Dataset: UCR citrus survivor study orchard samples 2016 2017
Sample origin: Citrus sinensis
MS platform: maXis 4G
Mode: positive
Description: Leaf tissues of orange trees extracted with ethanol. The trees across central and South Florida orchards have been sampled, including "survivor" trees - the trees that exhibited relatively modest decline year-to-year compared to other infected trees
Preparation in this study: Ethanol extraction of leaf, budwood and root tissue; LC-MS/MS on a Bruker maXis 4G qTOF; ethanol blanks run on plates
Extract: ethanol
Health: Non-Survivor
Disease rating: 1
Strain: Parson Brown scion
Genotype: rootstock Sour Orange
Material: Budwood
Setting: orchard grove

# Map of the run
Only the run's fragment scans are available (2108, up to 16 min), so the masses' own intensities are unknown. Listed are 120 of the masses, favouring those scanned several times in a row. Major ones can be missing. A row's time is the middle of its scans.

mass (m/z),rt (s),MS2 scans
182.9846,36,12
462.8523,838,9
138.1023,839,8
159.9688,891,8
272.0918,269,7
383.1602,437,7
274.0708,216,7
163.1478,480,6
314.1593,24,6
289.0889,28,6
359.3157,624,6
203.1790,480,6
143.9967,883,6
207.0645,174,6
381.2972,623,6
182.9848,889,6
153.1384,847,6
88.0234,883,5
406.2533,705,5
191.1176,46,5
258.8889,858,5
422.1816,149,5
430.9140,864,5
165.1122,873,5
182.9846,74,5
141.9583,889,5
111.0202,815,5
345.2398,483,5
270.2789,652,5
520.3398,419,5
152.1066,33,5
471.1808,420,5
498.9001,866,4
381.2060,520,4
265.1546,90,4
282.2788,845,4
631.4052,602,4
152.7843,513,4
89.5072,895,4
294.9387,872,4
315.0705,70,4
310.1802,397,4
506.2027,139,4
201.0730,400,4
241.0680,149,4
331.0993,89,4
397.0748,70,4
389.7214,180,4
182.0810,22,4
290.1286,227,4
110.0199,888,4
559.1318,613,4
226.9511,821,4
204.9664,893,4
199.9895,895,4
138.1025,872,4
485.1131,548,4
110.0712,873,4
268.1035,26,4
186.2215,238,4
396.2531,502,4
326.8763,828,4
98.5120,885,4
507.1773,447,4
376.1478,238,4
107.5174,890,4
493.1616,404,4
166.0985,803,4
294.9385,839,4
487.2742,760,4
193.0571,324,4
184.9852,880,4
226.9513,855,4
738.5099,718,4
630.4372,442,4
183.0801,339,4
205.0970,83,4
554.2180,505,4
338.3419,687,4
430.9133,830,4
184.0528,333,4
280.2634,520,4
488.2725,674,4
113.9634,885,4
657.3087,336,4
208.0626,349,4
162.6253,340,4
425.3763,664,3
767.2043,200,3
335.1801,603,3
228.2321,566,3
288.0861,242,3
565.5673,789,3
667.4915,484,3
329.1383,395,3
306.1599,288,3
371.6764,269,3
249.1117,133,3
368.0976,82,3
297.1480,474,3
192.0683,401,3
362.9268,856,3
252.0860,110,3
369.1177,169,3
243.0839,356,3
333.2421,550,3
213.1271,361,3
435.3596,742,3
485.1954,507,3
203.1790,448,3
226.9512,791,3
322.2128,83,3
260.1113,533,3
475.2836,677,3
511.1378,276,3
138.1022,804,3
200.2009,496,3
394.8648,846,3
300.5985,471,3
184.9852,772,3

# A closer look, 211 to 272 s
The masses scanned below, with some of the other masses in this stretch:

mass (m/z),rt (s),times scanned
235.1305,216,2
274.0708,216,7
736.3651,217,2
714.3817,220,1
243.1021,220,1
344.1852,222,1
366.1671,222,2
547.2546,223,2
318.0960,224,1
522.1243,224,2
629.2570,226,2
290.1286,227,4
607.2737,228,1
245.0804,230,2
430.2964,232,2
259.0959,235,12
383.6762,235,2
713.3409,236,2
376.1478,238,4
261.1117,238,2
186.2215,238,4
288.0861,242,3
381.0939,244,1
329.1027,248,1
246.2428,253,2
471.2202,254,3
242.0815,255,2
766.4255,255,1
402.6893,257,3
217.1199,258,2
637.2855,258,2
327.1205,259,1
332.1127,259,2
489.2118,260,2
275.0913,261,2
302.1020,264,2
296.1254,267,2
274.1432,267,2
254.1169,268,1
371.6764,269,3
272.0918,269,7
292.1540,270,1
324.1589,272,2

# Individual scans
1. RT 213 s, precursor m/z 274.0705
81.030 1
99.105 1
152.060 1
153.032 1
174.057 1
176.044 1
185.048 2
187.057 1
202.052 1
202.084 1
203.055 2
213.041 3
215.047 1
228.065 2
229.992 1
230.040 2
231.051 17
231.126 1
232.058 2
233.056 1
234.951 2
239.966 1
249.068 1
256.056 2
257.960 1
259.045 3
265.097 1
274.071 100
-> The ion is C14H12NO5+. A better scan would help confirm this. (p = 0.95).
Fragment ions: 213.041 C12H7NO3+• | 228.065 C13H10NO3+ | 231.051 C12H9NO4+• | 274.071 C14H12NO5+ precursor

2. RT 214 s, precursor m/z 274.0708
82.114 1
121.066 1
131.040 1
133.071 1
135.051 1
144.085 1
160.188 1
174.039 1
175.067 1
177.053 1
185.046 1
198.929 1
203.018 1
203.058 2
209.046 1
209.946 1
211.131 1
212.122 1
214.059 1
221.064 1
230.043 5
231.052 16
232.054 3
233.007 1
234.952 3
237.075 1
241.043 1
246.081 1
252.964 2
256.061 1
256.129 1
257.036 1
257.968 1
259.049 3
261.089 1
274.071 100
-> Likely formula C14H11NO5 ([M+H]+, ion C14H12NO5+). (p = 0.72).
Fragment ions: 203.058 C11H9NO3+• | 231.052 C12H9NO4+• | 274.071 C14H12NO5+ precursor
Possible structures for C14H11NO5 [M+H]+ (probability): COc1ccc2c3oc(=O)cc(O)c3c(=O)n(C)c2c1 8% | 6-hydroxy-2,7-dimethoxy-9H-carbazole-1,4-dione, COC1=CC(=O)c2c([nH]c3cc(OC)c(O)cc23)C1=O 8% | Isoflindersiamine, COc1c2c(cc3c(=O)c4ccoc4n(C)c13)OCO2 4% | other 80%

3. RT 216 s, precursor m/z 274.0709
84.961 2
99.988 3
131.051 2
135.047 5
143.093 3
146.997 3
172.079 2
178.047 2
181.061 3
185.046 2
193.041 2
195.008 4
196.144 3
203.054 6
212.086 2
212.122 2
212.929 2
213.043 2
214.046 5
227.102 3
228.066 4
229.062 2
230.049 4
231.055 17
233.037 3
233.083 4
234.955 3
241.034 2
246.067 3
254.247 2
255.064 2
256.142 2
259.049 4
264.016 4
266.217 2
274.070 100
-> Tentative composition C14H12NO5+.

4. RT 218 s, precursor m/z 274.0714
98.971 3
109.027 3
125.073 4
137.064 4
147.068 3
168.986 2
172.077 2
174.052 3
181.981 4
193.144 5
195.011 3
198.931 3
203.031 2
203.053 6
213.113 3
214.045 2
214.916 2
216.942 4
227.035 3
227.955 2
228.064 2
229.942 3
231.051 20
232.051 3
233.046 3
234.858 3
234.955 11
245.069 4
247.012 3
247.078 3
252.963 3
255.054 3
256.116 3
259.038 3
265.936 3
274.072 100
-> Tentative composition C14H12NO5+. A better scan would help confirm this.

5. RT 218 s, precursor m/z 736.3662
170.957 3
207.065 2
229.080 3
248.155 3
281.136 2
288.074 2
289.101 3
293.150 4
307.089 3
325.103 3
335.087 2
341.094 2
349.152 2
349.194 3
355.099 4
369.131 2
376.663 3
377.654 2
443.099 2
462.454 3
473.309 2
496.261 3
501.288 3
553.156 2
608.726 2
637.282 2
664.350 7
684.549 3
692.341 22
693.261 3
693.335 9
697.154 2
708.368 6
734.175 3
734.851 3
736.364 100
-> Tentative composition C35H51N7NaO9+. A better scan would help confirm this. (p = 0.54).
Fragment ions: 248.155 C19H20+• | 288.074 C15H11N3NaO2+ | 307.089 C12H16N2NaO6+ | 349.152 C19H22N2NaO3+ | 693.335 C34H48N5NaO9+• | 708.368 C34H51N7NaO8+ | 736.364 C35H51N7NaO9+ precursor

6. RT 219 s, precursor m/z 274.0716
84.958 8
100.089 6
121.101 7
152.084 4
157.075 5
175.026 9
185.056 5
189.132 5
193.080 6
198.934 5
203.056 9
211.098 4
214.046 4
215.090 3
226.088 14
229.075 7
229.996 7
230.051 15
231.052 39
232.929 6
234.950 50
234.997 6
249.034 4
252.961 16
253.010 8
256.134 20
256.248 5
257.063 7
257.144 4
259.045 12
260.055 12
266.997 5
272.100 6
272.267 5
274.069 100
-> By mass alone: 157.075 C10H9N2+.

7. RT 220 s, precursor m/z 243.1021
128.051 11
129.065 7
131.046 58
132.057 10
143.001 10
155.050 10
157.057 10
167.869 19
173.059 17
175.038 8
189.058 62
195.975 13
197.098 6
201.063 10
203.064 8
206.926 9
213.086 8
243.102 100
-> The ion is C15H15O3+. A better scan would help confirm this. Much of the strong signal is not assigned to this ion.

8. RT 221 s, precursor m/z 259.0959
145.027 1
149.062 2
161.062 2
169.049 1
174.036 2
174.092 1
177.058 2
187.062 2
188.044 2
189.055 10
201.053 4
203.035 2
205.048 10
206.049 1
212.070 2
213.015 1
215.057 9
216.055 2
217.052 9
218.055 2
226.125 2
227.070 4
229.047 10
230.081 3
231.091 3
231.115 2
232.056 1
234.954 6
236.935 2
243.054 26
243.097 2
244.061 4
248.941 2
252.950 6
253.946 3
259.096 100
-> Tentative composition C15H15O4+.

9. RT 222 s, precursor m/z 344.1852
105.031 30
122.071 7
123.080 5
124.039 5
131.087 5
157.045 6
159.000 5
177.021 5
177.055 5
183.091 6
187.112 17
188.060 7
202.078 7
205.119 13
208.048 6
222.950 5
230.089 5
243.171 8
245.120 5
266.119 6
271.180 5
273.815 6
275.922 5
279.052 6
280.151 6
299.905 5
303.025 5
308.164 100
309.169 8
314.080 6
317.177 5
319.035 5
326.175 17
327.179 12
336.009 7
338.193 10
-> The ion is C20H26NO4+. (p = 0.97).
Fragment ions: 123.080 C8H11O+ | 124.039 C6H6NO2+ | 177.055 C10H9O3+ | 187.112 C13H15O+ | 308.164 C20H22NO2+ | 326.175 C20H24NO3+

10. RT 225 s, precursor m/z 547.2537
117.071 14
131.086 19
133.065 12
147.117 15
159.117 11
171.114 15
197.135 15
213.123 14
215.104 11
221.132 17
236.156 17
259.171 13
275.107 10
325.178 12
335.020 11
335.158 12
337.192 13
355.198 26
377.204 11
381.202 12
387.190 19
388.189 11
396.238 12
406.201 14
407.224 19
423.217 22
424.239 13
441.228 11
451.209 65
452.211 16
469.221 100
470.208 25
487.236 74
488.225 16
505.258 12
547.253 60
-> Tentative composition C29H39O10+. A better scan would help confirm this.

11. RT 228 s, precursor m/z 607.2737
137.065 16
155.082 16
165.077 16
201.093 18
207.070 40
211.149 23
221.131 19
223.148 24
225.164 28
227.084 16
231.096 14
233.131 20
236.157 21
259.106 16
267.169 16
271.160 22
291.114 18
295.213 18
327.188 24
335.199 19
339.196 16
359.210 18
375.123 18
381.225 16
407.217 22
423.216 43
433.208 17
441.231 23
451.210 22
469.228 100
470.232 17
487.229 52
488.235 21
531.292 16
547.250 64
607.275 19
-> Tentative composition C31H43O12+. A better scan would help confirm this.

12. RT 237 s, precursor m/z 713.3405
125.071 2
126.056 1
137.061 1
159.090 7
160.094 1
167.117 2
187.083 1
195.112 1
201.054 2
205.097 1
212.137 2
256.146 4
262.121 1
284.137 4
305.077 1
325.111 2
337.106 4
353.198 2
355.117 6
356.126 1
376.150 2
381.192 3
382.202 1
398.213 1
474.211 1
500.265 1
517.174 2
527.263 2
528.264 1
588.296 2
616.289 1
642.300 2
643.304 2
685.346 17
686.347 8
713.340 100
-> Likely formula C37H44N8O7 ([M+H]+, ion C37H45N8O7+). (p = 0.94). Likely class: Carboxylic acids and derivatives.
Fragment ions: 125.071 C6H9N2O+ | 167.117 C9H15N2O+ | 187.083 C6H11N4O3+ | 195.112 C10H15N2O2+ | 201.054 C12H9O3+ | 205.097 C11H13N2O2+ | 256.146 C17H20O2+• | 337.106 C20H17O5+ | 355.117 C20H19O6+ | 356.126 C19H14N7O+ | 381.192 C21H25N4O3+ | 398.213 C16H28N7O5+ | 642.300 C34H40N7O6+ | 685.346 C36H45N8O6+ | 713.340 C37H45N8O7+ precursor
Possible structures for C37H44N8O7 [M+H]+ (probability): CC1NC(=O)CNC(=O)CNC(=O)C(Cc2ccccc2)NC(=O)C(Cc2c[nH]c3ccccc23)NC(=O)C2CCCN2C(=O)C2CCCN2C1=O (in silico) 21% | other 79%

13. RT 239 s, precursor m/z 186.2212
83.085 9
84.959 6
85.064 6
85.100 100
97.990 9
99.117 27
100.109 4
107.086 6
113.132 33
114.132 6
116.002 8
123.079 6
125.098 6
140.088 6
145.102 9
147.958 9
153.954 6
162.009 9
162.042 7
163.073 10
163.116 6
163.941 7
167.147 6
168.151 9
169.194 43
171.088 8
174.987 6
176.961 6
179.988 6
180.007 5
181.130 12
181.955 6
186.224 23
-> The ion is C12H28N+. (p = 1.00). Likely class: Organonitrogen compounds.
Fragment ions: 83.085 C6H11+ | 85.100 C6H13+ | 99.117 C7H15+ | 113.132 C8H17+ | 186.224 C12H28N+ precursor

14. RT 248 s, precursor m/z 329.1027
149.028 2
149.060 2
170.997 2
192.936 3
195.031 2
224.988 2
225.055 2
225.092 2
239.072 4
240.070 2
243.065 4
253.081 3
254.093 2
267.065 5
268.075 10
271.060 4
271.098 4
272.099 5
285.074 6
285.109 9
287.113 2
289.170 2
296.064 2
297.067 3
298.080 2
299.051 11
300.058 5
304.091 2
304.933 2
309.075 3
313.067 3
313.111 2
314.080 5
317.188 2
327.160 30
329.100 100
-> The ion is C18H17O6+. A better scan would help confirm this.

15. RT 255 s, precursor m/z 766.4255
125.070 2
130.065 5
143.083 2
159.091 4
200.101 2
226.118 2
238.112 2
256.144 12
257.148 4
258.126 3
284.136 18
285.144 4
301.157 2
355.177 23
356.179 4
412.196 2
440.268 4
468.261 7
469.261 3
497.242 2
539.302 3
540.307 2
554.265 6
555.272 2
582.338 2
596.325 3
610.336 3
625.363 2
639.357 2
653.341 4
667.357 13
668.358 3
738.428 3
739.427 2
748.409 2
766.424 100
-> Likely formula C38H55N9O8 ([M+H]+, ion C38H56N9O8+). (p = 0.95).
Fragment ions: 125.070 C6H9N2O+ | 130.065 C9H8N+ | 159.091 C10H11N2+ | 226.118 C10H16N3O3+ | 256.144 C15H18N3O+ | 284.136 C12H14N9+ | 285.144 C13H21N2O5+ | 539.302 C33H39N4O3+ | 582.338 C30H44N7O5+ | 653.341 C32H45N8O7+ | 738.428 C37H56N9O7+ | 766.424 C38H56N9O8+ precursor

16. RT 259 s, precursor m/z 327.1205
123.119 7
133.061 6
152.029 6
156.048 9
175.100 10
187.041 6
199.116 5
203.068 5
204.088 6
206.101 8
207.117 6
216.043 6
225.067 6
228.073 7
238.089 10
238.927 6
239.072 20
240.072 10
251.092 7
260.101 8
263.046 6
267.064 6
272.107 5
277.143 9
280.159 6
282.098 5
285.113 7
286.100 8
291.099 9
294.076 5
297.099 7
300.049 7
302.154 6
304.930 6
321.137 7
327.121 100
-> Tentative composition C17H20NaO5+.

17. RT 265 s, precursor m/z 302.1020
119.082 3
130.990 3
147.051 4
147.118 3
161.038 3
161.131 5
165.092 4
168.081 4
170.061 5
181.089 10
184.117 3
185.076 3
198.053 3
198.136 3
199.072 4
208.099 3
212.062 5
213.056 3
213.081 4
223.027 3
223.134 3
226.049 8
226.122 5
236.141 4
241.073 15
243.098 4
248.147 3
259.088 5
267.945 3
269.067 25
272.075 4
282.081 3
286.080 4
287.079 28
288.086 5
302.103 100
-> The ion is C16H16NO5+. (p = 0.96).
Fragment ions: 168.081 C12H10N+ | 181.089 C13H11N+• | 198.053 C9H10O5+• | 241.073 C14H11NO3+• | 269.067 C15H11NO4+• | 287.079 C15H13NO5+• | 302.103 C16H16NO5+ precursor

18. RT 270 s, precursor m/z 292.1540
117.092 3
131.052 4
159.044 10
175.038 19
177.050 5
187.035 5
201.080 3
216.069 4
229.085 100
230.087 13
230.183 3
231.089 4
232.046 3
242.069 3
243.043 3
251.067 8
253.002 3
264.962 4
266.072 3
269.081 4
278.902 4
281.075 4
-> Tentative composition C16H22NO4+. This ion alone may not settle the call.

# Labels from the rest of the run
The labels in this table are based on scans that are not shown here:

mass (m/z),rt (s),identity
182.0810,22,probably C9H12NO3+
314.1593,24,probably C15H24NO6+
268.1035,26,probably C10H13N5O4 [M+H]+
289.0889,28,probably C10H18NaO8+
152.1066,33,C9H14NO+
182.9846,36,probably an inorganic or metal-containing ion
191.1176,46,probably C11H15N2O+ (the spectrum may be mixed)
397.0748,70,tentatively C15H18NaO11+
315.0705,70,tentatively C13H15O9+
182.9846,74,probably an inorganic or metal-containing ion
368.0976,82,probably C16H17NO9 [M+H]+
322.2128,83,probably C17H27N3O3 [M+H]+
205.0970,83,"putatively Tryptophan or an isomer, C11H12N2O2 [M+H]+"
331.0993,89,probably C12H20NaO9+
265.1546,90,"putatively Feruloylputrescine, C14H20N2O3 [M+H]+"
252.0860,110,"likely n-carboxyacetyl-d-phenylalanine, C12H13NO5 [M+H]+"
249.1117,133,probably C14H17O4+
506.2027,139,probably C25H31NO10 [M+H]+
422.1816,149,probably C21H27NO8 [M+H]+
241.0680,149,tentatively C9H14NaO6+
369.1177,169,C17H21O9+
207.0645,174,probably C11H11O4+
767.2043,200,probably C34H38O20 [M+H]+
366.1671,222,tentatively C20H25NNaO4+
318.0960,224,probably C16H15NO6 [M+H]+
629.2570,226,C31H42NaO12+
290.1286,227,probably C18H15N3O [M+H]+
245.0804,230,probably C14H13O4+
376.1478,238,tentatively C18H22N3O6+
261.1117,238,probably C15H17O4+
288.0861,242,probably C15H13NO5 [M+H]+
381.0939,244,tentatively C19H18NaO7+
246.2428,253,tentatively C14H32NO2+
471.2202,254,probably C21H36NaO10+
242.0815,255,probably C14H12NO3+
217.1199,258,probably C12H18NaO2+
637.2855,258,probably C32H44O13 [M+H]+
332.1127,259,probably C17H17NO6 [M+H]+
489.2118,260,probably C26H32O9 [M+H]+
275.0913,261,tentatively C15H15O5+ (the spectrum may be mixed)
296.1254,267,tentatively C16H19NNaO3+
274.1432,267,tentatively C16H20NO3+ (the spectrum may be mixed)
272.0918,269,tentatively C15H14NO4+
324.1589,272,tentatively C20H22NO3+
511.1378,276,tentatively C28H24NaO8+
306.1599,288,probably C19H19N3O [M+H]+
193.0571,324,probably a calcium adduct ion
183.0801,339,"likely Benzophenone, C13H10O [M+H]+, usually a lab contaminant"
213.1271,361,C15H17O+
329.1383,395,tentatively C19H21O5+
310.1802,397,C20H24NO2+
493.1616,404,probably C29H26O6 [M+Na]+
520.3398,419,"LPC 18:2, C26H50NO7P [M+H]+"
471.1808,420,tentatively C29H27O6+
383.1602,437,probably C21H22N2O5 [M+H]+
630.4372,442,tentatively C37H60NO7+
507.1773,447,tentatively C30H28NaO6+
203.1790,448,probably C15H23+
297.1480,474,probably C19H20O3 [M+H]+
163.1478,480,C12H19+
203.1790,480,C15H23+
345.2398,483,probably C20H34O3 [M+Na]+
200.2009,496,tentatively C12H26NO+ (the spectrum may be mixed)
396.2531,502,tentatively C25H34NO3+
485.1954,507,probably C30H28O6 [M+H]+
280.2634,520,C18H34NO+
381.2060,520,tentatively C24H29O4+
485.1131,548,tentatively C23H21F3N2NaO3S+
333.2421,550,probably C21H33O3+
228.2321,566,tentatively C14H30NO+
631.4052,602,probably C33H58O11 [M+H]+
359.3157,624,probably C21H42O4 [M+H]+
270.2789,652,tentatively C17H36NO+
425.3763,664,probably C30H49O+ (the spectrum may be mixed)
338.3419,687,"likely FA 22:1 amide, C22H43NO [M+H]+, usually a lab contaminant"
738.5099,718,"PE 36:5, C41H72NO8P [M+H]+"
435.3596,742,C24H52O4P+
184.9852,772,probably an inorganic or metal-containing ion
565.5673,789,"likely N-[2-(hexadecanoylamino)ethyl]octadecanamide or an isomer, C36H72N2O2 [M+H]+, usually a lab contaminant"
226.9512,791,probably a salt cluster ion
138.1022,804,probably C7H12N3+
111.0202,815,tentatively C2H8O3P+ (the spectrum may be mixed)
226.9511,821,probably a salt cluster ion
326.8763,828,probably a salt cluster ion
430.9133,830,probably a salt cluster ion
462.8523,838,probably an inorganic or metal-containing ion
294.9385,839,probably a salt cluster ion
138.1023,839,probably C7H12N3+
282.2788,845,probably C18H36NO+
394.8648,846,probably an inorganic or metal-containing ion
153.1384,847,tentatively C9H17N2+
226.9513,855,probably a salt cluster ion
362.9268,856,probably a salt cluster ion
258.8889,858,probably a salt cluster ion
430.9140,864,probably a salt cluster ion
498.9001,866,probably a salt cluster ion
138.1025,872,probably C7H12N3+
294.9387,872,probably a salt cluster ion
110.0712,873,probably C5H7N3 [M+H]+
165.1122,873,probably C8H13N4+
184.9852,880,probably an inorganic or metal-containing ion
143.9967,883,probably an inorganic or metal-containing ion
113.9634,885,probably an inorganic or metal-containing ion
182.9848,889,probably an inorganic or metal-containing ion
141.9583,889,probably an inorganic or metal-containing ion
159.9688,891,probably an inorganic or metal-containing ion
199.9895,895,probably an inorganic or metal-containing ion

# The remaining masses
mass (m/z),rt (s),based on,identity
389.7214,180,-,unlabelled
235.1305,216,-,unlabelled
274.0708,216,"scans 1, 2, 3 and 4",probably C14H11NO5 [M+H]+
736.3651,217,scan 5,tentatively C35H51N7NaO9+
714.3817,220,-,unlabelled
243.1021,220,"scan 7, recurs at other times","probably C15H15O3+ (the spectrum may be mixed) (perhaps background, or a peak's tail)"
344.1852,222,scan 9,C20H26NO4+
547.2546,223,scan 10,tentatively C29H39O10+
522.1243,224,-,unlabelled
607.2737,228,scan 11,tentatively C31H43O12+
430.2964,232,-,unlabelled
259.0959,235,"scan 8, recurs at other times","tentatively C15H15O4+ (perhaps background, or a peak's tail)"
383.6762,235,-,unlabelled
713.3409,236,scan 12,probably C37H44N8O7 [M+H]+
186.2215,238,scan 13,C12H28N+
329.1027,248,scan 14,probably C18H17O6+
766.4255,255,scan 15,probably C38H55N9O8 [M+H]+
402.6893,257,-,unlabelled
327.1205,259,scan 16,tentatively C17H20NaO5+
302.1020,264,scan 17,C16H16NO5+
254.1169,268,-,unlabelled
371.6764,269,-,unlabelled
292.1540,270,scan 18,tentatively C16H22NO4+
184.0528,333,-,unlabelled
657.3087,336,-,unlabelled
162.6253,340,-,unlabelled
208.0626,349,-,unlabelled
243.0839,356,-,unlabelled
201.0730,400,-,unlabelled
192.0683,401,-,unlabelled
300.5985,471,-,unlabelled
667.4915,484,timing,probably [2M+Na]+ of the molecule that gives 345.2398 (C20H34O3)
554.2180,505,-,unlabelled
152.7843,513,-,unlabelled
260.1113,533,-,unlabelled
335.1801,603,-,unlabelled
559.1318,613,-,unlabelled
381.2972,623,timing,probably [M+Na]+ of the molecule that gives 359.3157 (C21H42O4)
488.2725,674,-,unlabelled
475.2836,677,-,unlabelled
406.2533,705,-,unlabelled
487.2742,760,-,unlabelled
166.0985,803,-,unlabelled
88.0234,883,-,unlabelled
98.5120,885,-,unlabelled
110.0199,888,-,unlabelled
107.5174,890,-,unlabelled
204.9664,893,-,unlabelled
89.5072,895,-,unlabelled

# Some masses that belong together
- At 483 s, 2 masses probably come from one molecule, C20H34O3: 345.2398 [M+Na]+ and 667.4915 [2M+Na]+.
- At 624 s, 2 masses probably come from one molecule, C21H42O4: 359.3157 [M+H]+ and 381.2972 [M+Na]+.